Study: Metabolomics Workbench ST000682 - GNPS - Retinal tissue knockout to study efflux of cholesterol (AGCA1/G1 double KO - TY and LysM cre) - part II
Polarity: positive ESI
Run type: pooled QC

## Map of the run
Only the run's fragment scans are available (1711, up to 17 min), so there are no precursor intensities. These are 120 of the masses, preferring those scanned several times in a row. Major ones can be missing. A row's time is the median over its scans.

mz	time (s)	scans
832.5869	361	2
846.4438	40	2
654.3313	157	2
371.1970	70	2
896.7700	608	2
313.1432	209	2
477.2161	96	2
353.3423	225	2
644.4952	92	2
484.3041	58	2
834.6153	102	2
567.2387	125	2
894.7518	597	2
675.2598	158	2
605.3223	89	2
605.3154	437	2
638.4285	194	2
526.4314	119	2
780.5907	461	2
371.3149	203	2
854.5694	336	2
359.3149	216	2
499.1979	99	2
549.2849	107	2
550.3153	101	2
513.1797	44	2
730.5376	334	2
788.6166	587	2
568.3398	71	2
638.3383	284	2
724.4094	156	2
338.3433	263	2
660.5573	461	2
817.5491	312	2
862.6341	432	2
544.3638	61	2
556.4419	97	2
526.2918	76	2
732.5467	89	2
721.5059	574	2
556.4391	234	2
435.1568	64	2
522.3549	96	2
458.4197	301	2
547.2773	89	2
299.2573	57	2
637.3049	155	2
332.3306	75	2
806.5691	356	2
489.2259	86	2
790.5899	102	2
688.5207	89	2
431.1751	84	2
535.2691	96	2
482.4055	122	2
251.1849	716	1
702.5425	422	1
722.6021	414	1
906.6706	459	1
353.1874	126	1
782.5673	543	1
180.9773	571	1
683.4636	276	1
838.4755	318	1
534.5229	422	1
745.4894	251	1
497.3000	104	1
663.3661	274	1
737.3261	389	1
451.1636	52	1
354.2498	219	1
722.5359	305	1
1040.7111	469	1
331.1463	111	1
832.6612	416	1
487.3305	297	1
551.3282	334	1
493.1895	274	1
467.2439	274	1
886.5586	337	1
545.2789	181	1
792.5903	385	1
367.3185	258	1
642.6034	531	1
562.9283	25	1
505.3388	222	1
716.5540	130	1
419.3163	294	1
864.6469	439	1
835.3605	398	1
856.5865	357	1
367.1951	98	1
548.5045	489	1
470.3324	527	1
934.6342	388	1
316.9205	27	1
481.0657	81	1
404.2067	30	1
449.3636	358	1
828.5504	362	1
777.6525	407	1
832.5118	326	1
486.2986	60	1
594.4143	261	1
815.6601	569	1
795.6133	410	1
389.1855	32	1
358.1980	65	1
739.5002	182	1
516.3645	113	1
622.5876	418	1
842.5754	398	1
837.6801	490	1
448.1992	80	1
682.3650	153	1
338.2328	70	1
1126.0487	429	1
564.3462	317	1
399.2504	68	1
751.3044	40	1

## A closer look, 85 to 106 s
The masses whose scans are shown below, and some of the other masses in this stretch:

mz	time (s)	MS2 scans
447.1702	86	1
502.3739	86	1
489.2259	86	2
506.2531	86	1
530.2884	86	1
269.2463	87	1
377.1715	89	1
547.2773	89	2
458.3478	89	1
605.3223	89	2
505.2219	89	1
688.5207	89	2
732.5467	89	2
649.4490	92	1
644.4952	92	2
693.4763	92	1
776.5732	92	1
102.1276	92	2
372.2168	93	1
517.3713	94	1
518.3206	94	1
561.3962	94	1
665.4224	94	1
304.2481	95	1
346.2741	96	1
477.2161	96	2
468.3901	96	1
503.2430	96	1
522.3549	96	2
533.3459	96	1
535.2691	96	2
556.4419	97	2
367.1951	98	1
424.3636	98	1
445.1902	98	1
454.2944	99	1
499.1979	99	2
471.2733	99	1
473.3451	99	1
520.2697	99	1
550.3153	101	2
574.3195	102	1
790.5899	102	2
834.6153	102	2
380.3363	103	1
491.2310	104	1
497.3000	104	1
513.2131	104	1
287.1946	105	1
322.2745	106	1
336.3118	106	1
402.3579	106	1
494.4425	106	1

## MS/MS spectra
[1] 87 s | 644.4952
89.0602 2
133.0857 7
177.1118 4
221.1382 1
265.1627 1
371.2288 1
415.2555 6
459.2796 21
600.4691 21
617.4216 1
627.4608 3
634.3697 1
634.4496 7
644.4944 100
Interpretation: Ion C32H70NO11+, likely [M+NH4]+ of C32H66O11; structure open. Confidence 0.79.
Structure candidates for C32H66O11 [M+NH4]+, most likely first: CCCCCCCCCCCCOCCOCCOCCOCCOCCOCCOCCOCCOCCOCCO, p=49%; not listed, p=51%
Annotated peaks: 89.0602: C4H9O2+; 133.0857: C6H13O3+; 177.1118: C8H17O4+; 221.1382: C10H21O5+; 371.2288: C16H35O9+; 415.2555: C18H39O10+; 459.2796: C20H43O11+; 644.4944: precursor

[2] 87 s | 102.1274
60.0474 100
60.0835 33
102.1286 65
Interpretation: Tentative composition C6H16N+. Some main peaks are unassigned, so the spectrum may be mixed.

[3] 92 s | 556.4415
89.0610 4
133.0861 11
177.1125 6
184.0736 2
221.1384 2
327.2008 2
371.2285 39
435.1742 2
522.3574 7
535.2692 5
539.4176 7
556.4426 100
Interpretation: Likely Octaethylene glycol monododecyl ether, CCCCCCCCCCCCOCCOCCOCCOCCOCCOCCOCCOCCO or a close isomer (C28H58O9, [M+NH4]+). Confidence 0.70. Likely class: Organooxygen compounds.
Annotated peaks: 133.0861: C6H13O3+; 177.1125: C8H17O4+; 221.1384: C10H21O5+; 327.2008: C14H31O8+; 371.2285: C16H35O9+; 539.4176: C28H59O9+ (loss of NH3); 556.4426: precursor

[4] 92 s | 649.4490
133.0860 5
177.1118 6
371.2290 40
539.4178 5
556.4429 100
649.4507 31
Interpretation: Elutes with scan 1, and together they fit one molecule, C32H66O11, as [M+NH4]+ there and [M+Na]+ here. That would make the ion C32H66NaO11+.

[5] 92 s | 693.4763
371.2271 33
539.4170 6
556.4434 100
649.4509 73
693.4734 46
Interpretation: Tentative composition C34H70NaO12+. This ion alone may not settle the call. Confidence 0.69.
Annotated peaks: 371.2271: C16H35O9+; 539.4170: C28H59O9+; 693.4734: precursor

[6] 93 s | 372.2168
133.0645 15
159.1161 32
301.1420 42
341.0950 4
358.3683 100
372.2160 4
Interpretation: Ion C22H30NO4+, likely [M+NH4]+ of C22H26O4; structure open. Some main peaks are unassigned, so the spectrum may be mixed.

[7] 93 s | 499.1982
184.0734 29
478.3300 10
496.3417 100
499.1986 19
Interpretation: Tentative composition C22H38NaO7P2+. This ion alone may not settle the call. Some main peaks are unassigned, so the spectrum may be mixed.

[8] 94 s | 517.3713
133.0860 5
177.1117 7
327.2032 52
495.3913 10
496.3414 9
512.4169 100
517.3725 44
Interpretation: The ion is C26H54NaO8+. This ion alone may not settle the call. Some main peaks are unassigned, so the spectrum may be mixed.

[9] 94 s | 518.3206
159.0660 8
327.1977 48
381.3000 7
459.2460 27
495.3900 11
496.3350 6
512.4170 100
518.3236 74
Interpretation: The ion is C24H50NNaO7P+. This scan alone may not settle the call.

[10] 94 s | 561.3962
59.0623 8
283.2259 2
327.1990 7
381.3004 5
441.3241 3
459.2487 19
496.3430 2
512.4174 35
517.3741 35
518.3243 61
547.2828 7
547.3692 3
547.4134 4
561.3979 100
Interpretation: Appears at about the same time as scan 3, and together they fit one molecule, C28H58O9, as [M+NH4]+ there and [M+Na]+ here. The ion is then C28H58NaO9+.

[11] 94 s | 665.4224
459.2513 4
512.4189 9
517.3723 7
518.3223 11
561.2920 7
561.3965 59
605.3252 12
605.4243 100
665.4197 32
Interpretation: Comes out with scan 1, and together they fit one molecule, C32H66O11, as [M+NH4]+ there and [M+K]+ here. So this ion is probably C32H66KO11+.

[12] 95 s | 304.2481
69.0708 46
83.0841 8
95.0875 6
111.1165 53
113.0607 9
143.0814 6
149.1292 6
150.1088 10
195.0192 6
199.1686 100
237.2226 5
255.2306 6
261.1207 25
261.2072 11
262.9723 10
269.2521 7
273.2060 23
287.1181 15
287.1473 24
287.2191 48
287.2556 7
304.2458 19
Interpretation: [M+NH4]+ of C16H30O4; best candidate, uncertain: 2,2,4-Trimethyl-1,3-pentadienol diisobutyrate, CC(C)C(=O)OCC(C)(C)C(OC(=O)C(C)C)C(C)C. This scan alone may not settle the call. Confidence 0.54.
Structure candidates for C16H30O4 [M+NH4]+, most likely first: 2,2,4-Trimethyl-1,3-pentadienol diisobutyrate, CC(C)C(=O)OCC(C)(C)C(OC(=O)C(C)C)C(C)C, p=54%; 2,4,4-trimethylpentane-1,3-diyl bis(2-methylpropanoate), CC(C)C(=O)OCC(C)C(OC(=O)C(C)C)C(C)(C)C, p=4%; not listed, p=42%
Annotated peaks: 69.0708: C5H9+; 111.1165: C8H15+; 113.0607: C6H9O2+; 199.1686: C12H23O2+; 261.2072: C14H29O4+ (loss of C2H5N); 273.2060: C15H29O4+ (loss of CH5N); 304.2458: precursor

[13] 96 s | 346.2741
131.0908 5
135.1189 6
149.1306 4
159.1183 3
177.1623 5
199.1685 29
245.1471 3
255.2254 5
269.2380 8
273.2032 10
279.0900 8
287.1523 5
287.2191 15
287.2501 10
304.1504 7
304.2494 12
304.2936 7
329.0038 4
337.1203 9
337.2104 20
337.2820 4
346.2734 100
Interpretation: Tentative composition C22H36NO2+.

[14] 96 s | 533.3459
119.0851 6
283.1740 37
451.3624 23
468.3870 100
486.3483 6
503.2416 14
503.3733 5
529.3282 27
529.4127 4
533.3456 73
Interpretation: Tentative composition C26H54KO8+. This ion alone may not settle the call. Some main peaks are unassigned, so the spectrum may be mixed.

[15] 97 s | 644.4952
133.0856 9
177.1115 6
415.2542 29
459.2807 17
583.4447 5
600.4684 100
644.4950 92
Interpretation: Ion C32H70NO11+, likely [M+NH4]+ of C32H66O11; structure open.

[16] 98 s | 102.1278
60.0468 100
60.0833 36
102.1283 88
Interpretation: Tentative composition C6H16N+. Some main peaks are unassigned, so the spectrum may be mixed.

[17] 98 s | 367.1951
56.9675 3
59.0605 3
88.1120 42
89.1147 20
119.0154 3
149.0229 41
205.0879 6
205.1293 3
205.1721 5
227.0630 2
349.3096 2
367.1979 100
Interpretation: Fragments with one fitting formula: 88.1120 C5H14N+, 59.0605 C2H7N2+.

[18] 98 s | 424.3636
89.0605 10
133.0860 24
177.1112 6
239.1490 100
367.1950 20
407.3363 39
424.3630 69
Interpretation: Likely Laureth-5, CCCCCCCCCCCCOCCOCCOCCOCCOCCO or a close isomer (C22H46O6, [M+NH4]+). Confidence 0.78. Likely class: Organooxygen compounds.
Annotated peaks: 239.1490: C10H23O6+; 407.3363: C22H47O6+ (loss of NH3); 424.3630: precursor

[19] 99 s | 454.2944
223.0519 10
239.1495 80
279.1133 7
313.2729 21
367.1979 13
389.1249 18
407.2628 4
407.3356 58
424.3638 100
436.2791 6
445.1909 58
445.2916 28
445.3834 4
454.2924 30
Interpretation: Tentative composition C21H45NO7P+. Some main peaks are unassigned, so the spectrum may be mixed.

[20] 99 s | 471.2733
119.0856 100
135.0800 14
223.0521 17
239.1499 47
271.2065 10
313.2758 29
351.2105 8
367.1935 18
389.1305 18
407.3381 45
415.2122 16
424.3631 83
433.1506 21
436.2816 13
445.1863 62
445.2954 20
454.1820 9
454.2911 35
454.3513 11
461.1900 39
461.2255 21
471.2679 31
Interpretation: Losses from the precursor: C4H8 to 415.2122. Fragments with one fitting formula: 119.0856 C9H11+.

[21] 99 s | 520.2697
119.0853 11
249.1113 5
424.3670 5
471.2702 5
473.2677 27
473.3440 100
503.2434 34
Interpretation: Losses from the precursor: NH3 to 503.2434. Fragments with one fitting formula: 119.0853 C9H11+.

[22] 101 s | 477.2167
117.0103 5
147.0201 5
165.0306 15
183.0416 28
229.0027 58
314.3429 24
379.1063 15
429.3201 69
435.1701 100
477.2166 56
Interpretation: Tentative composition C22H39O7P2+. This scan alone may not settle the call. Confidence 0.72.
Annotated peaks: 147.0201: C5H8O3P+; 165.0306: C5H10O4P+; 229.0027: C5H11O6P2+; 379.1063: C15H25O7P2+ (loss of C7H14); 435.1701: C19H33O7P2+ (loss of C3H6); 477.2166: precursor

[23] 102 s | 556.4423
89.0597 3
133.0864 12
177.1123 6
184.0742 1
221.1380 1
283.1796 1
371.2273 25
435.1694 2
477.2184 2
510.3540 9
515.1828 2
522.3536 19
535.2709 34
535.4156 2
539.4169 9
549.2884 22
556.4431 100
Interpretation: Ion C28H62NO9+, likely [M+NH4]+ of C28H58O9; structure open.

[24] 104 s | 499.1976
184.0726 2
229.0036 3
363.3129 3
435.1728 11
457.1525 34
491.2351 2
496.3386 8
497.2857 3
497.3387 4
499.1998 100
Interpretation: Tentative composition C22H38NaO7P2+. This ion alone may not settle the call. Confidence 0.64.
Annotated peaks: 435.1728: C19H33O7P2+ (loss of C3H5Na); 457.1525: C19H32NaO7P2+ (loss of C3H6)

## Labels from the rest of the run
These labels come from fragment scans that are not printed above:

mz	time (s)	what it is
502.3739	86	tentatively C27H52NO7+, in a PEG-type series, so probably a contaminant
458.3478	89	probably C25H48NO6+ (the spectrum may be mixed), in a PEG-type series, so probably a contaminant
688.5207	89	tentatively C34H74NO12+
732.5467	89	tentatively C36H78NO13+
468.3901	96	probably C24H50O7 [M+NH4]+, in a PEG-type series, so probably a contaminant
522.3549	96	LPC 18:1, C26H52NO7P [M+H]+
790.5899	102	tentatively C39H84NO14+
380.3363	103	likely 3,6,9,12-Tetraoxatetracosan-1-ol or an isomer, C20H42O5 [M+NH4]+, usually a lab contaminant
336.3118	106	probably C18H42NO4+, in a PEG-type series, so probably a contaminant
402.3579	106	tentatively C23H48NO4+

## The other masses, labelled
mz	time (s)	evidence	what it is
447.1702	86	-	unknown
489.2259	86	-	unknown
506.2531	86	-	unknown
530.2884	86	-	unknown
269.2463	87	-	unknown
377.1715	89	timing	probably [M+Na]+ of the molecule that gives 372.2168 (C22H26O4)
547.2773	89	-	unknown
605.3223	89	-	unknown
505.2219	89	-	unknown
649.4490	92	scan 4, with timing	probably [M+Na]+ of the molecule that gives 644.4952 (C32H66O11)
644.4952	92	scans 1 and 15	probably C32H66O11 [M+NH4]+
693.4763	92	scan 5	tentatively C34H70NaO12+
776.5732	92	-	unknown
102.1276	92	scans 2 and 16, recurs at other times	tentatively C6H16N+ (the spectrum may be mixed) (perhaps background, or a peak's tail)
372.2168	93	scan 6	probably C22H26O4 [M+NH4]+ (the spectrum may be mixed)
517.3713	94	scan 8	probably C26H54NaO8+ (the spectrum may be mixed)
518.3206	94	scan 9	probably C24H50NNaO7P+
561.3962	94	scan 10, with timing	probably [M+Na]+ of the molecule that gives 556.4419 (likely Octaethylene glycol monododecyl ether or an isomer), usually a lab contaminant
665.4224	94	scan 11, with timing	probably [M+K]+ of the molecule that gives 644.4952 (C32H66O11)
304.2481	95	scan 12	tentatively 2,2,4-Trimethyl-1,3-pentadienol diisobutyrate, C16H30O4 [M+NH4]+, usually a lab contaminant
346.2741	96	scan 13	tentatively C22H36NO2+
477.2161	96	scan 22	tentatively C22H39O7P2+
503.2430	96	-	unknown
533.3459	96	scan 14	tentatively C26H54KO8+ (the spectrum may be mixed)
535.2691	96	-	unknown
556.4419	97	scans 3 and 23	likely Octaethylene glycol monododecyl ether or an isomer, C28H58O9 [M+NH4]+, usually a lab contaminant
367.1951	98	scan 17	unknown
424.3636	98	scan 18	likely Laureth-5 or an isomer, C22H46O6 [M+NH4]+, usually a lab contaminant
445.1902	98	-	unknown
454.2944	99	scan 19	tentatively C21H45NO7P+ (the spectrum may be mixed)
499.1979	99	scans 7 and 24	tentatively C22H38NaO7P2+ (the spectrum may be mixed)
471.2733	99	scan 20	unknown
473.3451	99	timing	probably [M+Na]+ of the molecule that gives 468.3901 (C24H50O7), in a PEG-type series, so probably a contaminant
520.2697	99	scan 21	unknown
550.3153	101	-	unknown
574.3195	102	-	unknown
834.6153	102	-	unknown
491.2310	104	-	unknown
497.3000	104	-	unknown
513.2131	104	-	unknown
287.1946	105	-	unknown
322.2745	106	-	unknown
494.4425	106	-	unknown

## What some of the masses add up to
- At 92 s, 3 masses probably come from one molecule, C32H66O11: 644.4952 [M+NH4]+, 649.4490 [M+Na]+ and 665.4224 [M+K]+.
- At 93 s, 2 masses probably come from one molecule, C22H26O4: 372.2168 [M+NH4]+ and 377.1715 [M+Na]+.
- At 96 s, 2 masses probably come from one molecule, C24H50O7, in a PEG-type series, so probably a contaminant: 468.3901 [M+NH4]+ and 473.3451 [M+Na]+.
- At 97 s, 2 masses probably come from one molecule, likely Octaethylene glycol monododecyl ether or an isomer (C28H58O9), usually a lab contaminant: 556.4419 [M+NH4]+ and 561.3962 [M+Na]+.